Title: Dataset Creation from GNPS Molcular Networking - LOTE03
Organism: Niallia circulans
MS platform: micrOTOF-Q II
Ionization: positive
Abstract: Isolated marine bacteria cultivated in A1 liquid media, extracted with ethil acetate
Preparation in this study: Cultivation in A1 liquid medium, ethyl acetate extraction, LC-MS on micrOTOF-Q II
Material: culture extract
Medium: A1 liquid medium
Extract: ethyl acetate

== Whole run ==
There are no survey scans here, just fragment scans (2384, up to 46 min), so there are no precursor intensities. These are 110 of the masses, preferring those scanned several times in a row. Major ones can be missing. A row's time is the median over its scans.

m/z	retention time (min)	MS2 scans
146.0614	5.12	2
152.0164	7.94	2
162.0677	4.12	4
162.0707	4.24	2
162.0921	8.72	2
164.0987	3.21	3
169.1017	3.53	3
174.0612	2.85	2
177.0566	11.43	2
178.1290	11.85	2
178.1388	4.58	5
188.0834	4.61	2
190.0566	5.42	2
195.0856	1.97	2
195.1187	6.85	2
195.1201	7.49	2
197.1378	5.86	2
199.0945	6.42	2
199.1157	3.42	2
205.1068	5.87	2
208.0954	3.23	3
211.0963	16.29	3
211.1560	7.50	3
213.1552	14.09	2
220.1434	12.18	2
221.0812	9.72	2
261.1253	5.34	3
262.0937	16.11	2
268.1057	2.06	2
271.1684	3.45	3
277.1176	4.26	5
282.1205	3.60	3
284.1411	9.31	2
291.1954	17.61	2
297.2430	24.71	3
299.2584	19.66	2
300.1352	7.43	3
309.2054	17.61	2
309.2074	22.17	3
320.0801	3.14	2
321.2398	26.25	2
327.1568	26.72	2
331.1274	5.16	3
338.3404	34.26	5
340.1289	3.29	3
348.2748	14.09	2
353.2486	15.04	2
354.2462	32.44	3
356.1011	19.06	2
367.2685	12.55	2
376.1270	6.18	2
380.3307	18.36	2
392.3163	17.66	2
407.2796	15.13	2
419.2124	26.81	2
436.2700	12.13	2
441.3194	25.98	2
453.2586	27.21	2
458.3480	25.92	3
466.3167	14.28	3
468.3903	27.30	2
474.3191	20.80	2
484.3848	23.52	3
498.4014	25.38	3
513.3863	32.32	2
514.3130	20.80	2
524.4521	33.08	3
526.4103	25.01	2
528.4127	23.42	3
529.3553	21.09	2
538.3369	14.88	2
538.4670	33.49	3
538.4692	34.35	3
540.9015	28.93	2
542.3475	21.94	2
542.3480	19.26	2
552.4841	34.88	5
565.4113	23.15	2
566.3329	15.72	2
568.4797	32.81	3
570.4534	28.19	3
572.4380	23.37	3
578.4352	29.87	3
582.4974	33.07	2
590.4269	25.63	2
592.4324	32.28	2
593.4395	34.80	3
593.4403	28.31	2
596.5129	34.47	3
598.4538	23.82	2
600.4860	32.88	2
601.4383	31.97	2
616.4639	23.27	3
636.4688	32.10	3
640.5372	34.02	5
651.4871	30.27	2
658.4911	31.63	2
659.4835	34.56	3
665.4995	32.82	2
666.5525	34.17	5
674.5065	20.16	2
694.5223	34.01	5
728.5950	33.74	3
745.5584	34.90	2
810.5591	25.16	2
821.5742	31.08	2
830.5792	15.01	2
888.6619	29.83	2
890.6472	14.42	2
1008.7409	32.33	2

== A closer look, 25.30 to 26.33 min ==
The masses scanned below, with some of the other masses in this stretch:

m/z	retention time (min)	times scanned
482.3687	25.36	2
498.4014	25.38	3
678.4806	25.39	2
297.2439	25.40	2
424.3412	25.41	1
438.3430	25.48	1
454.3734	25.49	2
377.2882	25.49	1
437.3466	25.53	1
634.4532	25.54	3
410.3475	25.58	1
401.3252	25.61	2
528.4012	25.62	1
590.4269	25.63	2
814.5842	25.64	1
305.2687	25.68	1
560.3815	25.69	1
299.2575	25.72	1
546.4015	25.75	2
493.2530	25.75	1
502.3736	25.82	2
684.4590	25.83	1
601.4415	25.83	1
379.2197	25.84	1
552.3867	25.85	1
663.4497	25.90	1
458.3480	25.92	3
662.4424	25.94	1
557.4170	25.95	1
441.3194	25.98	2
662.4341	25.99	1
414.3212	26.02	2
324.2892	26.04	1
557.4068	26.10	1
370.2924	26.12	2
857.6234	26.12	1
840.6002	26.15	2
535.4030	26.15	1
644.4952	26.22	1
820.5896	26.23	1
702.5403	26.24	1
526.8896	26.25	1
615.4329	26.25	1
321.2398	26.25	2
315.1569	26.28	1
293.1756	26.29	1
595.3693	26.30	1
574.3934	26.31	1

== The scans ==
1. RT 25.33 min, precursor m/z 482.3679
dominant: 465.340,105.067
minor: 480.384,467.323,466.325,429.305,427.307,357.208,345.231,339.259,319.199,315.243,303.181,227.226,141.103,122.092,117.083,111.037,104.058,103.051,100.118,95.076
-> Mass differences fit NH3 to 465.340. Fragments with one fitting formula: 141.103 C7H13N2O+. Formula: undetermined. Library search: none.

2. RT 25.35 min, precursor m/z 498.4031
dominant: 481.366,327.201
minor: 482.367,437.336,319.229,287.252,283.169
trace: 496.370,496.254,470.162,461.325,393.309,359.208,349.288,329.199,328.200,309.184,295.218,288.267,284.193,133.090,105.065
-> Best ion formula, uncertain: C25H56NO8+. A better scan would help confirm this.

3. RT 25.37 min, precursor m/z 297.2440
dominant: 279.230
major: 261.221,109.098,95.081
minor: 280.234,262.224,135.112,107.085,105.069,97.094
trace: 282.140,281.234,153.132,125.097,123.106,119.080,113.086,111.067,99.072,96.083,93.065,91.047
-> Likely formula C18H32O3 ([M+H]+, ion C18H33O3+).

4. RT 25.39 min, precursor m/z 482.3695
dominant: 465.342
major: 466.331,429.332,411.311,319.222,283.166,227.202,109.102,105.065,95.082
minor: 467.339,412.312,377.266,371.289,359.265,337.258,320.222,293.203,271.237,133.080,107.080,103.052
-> Mass differences fit NH3 to 465.342. Fragments with one fitting formula: 109.102 C8H13+, 105.065 C3H9N2O2+. Formula candidates: C25H48N5O4+, score 0.14. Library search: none.

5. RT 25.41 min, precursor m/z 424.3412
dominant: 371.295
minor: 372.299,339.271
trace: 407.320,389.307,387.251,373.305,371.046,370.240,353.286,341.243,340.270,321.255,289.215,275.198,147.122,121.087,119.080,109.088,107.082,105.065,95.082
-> Formula candidates: C25H46NO4+, score 0.31. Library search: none.

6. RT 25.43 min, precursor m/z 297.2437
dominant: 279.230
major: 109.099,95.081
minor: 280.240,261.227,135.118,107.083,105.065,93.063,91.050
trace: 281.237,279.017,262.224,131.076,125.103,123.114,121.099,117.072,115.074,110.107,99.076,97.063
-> Likely formula C18H32O3 ([M+H]+, ion C18H33O3+). Much of the strong signal is not assigned to this ion.

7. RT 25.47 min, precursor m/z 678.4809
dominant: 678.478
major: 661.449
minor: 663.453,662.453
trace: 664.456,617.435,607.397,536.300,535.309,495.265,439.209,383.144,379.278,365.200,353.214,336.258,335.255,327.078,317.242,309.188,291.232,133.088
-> Likely formula C35H64O11 ([M+NH4]+, ion C35H68NO11+). A better scan would help confirm this.
Ranked candidates for C35H64O11 [M+NH4]+:
- CCCCCCCCCc1ccc(OCCOCCOCCOCCOCCOCCOCCOCCOCCOCCO)cc1, p=40%
- CC(C)CCCCCCc1ccc(OCCOCCOCCOCCOCCOCCOCCOCCOCCOCCO)cc1, p=4%
- CCCCCCCCCc1ccccc1OCCOCCOCCOCCOCCOCCOCCOCCOCCOCCO, p=3%
- CC(C)C(C)CC(C)(C)c1ccc(OCCOCCOCCOCCOCCOCCOCCOCCOCCOCCO)cc1, p=3%
- CCCCCCC(C)(C)c1ccc(OCCOCCOCCOCCOCCOCCOCCOCCOCCOCCO)cc1, p=3%
- other, p=47%
Fragment ions:
- m/z 678.478 C35H68NO11+ (precursor)
- m/z 661.449 C35H65O11+
- m/z 535.309 C26H47O11+
- m/z 291.232 C19H31O2+

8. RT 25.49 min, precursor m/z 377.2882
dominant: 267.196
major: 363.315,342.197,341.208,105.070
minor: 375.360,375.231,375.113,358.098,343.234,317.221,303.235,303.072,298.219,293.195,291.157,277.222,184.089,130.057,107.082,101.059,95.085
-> Fragments with one fitting formula: 105.070 C8H9+, 95.085 C7H11+. Formula: undetermined. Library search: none.

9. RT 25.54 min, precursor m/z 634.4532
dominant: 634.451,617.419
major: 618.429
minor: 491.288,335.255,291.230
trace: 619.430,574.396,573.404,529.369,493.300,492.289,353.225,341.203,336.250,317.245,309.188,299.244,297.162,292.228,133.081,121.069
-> Best ion formula, uncertain: C33H64NO10+. A better scan would help confirm this.

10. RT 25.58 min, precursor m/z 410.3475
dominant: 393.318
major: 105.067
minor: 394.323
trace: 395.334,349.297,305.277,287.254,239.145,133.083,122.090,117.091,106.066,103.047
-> Ion formula C21H48NO6+; adduct and structure open. A better scan would help confirm this.

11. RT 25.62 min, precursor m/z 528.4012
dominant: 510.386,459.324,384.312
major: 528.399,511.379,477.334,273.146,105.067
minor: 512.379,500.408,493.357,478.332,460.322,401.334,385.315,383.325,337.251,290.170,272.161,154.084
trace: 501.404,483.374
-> Best ion formula, uncertain: C28H54N3O6+. A better scan would help confirm this.

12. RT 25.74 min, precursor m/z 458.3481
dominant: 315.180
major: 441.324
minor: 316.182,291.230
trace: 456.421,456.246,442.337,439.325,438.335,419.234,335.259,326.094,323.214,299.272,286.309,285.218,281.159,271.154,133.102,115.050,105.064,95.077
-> Likely formula C25H44O6 ([M+NH4]+, ion C25H48NO6+).
Ranked candidates for C25H44O6 [M+NH4]+:
- CCCCCCC(C)(C)c1ccc(OCCOCCOCCOCCOCCO)cc1, p=25%
- CCCCCCCCCc1ccc(OCCOCCOCCOCCOCCO)cc1, p=11%
- CCCCCC(C)(CC)c1ccc(OCCOCCOCCOCCOCCO)cc1, p=4%
- other, p=60%
Fragment ions:
- m/z 441.324 C25H45O6+
- m/z 315.180 C16H27O6+
- m/z 271.154 C14H23O5+

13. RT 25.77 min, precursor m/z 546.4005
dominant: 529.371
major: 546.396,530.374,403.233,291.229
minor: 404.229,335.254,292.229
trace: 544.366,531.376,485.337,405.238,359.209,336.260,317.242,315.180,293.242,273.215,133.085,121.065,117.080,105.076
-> Likely formula C29H52O8 ([M+NH4]+, ion C29H56NO8+).
Ranked candidates for C29H52O8 [M+NH4]+:
- CCCCCCC(C)(C)c1ccc(OCCOCCOCCOCCOCCOCCOCCO)cc1, p=8%
- CCCCCCCCCc1ccc(OCCOCCOCCOCCOCCOCCOCCO)cc1, p=5%
- other, p=87%
Fragment ions:
- m/z 546.396 C29H56NO8+ (precursor)
- m/z 529.371 C29H53O8+
- m/z 404.229 C19H34NO8+
- m/z 403.233 C20H35O8+
- m/z 359.209 C18H31O7+
- m/z 315.180 C16H27O6+
- m/z 292.229 C18H30NO2+
- m/z 121.065 C8H9O+

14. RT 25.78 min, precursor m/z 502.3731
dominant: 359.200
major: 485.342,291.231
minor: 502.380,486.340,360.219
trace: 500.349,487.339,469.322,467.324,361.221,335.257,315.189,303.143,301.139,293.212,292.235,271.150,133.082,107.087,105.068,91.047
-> Best ion formula, uncertain: C27H52NO7+. A better scan would help confirm this. Much of the strong signal is not assigned to this ion.

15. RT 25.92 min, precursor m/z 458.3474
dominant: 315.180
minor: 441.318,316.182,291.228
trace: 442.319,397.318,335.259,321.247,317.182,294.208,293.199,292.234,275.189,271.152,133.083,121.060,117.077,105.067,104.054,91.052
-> Likely formula C25H44O6 ([M+NH4]+, ion C25H48NO6+). A better scan would help confirm this.
Ranked candidates for C25H44O6 [M+NH4]+:
- CCCCCCC(C)(C)c1ccc(OCCOCCOCCOCCOCCO)cc1, p=26%
- CCCCCCCCCc1ccc(OCCOCCOCCOCCOCCO)cc1, p=3%
- other, p=71%
Fragment ions:
- m/z 315.180 C16H27O6+

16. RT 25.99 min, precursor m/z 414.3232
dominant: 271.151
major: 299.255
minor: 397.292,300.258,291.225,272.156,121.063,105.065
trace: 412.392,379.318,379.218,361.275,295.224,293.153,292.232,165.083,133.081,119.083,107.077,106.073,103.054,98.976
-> Best ion formula, uncertain: C23H44NO5+. A better scan would help confirm this. Much of the strong signal is not assigned to this ion.

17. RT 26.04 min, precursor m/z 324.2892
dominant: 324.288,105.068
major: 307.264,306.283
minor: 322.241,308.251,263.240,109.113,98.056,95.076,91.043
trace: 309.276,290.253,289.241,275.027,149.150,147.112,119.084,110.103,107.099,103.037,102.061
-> Ion formula C20H38NO2+; adduct and structure open.

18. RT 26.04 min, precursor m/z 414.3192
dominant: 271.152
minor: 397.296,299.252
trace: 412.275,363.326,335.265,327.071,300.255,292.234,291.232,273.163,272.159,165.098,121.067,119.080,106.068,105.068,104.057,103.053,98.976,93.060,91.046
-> Likely formula C23H40O5 ([M+NH4]+, ion C23H44NO5+). A better scan would help confirm this.
Ranked candidates for C23H40O5 [M+NH4]+:
- CCCCCCC(C)(C)c1ccc(OCCOCCOCCOCCO)cc1, p=35%
- nonoxynol 4, CCCCCCCCCc1ccc(OCCOCCOCCOCCO)cc1, p=8%
- other, p=57%
Fragment ions:
- m/z 397.296 C23H41O5+
- m/z 271.152 C14H23O5+

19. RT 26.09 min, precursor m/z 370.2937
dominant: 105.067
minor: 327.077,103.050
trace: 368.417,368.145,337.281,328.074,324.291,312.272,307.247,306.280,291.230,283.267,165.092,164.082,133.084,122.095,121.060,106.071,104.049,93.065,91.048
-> Best ion formula, uncertain: C21H40NO4+. A better scan would help confirm this. Much of the strong signal is not assigned to this ion.

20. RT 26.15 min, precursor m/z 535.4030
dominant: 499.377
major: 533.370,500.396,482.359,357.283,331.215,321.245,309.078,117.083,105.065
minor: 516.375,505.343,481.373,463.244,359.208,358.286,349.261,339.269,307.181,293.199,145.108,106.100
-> Mass differences fit 3 H2O to 481.373. Fragments with one fitting formula: 145.108 C5H13N4O+, 105.065 C3H9N2O2+. Formula: undetermined. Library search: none.

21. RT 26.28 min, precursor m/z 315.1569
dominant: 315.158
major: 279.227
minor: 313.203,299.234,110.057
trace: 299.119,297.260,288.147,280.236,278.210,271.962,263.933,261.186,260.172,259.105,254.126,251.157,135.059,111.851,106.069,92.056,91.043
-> Ion formula C17H24NaO4+; adduct and structure open. This ion alone may not settle the call.

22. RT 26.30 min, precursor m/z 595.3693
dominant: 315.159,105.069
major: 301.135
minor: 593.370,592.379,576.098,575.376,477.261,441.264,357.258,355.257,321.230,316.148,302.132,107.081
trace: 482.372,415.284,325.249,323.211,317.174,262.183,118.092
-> Fragments with one fitting formula: 107.081 C3H11N2O2+, 105.069 C8H9+. Formula: undetermined. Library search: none.

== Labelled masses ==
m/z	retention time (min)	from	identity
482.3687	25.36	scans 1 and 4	not assigned
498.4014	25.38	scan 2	tentatively C25H56NO8+, in a PEG-type series, so probably a contaminant
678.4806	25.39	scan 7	probably C35H64O11 [M+NH4]+
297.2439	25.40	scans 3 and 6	probably C18H32O3 [M+H]+
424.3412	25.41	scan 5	not assigned
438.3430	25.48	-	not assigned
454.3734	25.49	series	likely a PEG-type polymer or detergent, one of a series with steps of C2H4O
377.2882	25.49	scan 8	not assigned
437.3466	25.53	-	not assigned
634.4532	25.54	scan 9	tentatively C33H64NO10+
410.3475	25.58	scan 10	probably C21H48NO6+
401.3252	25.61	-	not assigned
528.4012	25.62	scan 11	tentatively C28H54N3O6+
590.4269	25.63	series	likely a PEG-type polymer or detergent, one of a series with steps of C2H4O
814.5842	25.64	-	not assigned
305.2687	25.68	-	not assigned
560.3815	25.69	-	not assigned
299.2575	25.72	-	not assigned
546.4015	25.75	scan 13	probably C29H52O8 [M+NH4]+, in a PEG-type series, so probably a contaminant
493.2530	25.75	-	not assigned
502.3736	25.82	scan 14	tentatively C27H52NO7+ (the spectrum may be mixed), in a PEG-type series, so probably a contaminant
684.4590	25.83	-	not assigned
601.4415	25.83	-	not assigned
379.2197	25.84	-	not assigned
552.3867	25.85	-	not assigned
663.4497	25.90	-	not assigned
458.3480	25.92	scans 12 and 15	probably C25H44O6 [M+NH4]+, in a PEG-type series, so probably a contaminant
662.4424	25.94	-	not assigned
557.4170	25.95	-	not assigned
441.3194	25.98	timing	probably [M+H]+ of the molecule that gives 458.3480 (C25H44O6), in a PEG-type series, so probably a contaminant
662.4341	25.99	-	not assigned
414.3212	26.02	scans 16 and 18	probably C23H40O5 [M+NH4]+, in a PEG-type series, so probably a contaminant
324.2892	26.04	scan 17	probably C20H38NO2+
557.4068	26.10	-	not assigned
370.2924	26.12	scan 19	tentatively C21H40NO4+ (the spectrum may be mixed), in a PEG-type series, so probably a contaminant
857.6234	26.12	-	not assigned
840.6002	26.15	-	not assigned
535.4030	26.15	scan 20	not assigned
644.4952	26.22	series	likely a PEG-type polymer or detergent, one of a series with steps of C2H4O
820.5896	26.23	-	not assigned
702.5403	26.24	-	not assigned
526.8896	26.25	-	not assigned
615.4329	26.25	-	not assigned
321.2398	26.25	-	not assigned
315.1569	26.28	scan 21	probably C17H24NaO4+
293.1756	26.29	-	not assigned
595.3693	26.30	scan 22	not assigned
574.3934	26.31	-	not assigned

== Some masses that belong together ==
- At 25.92 min, 2 masses probably come from one molecule, C25H44O6, in a PEG-type series, so probably a contaminant: 458.3480 [M+NH4]+ and 441.3194 [M+H]+.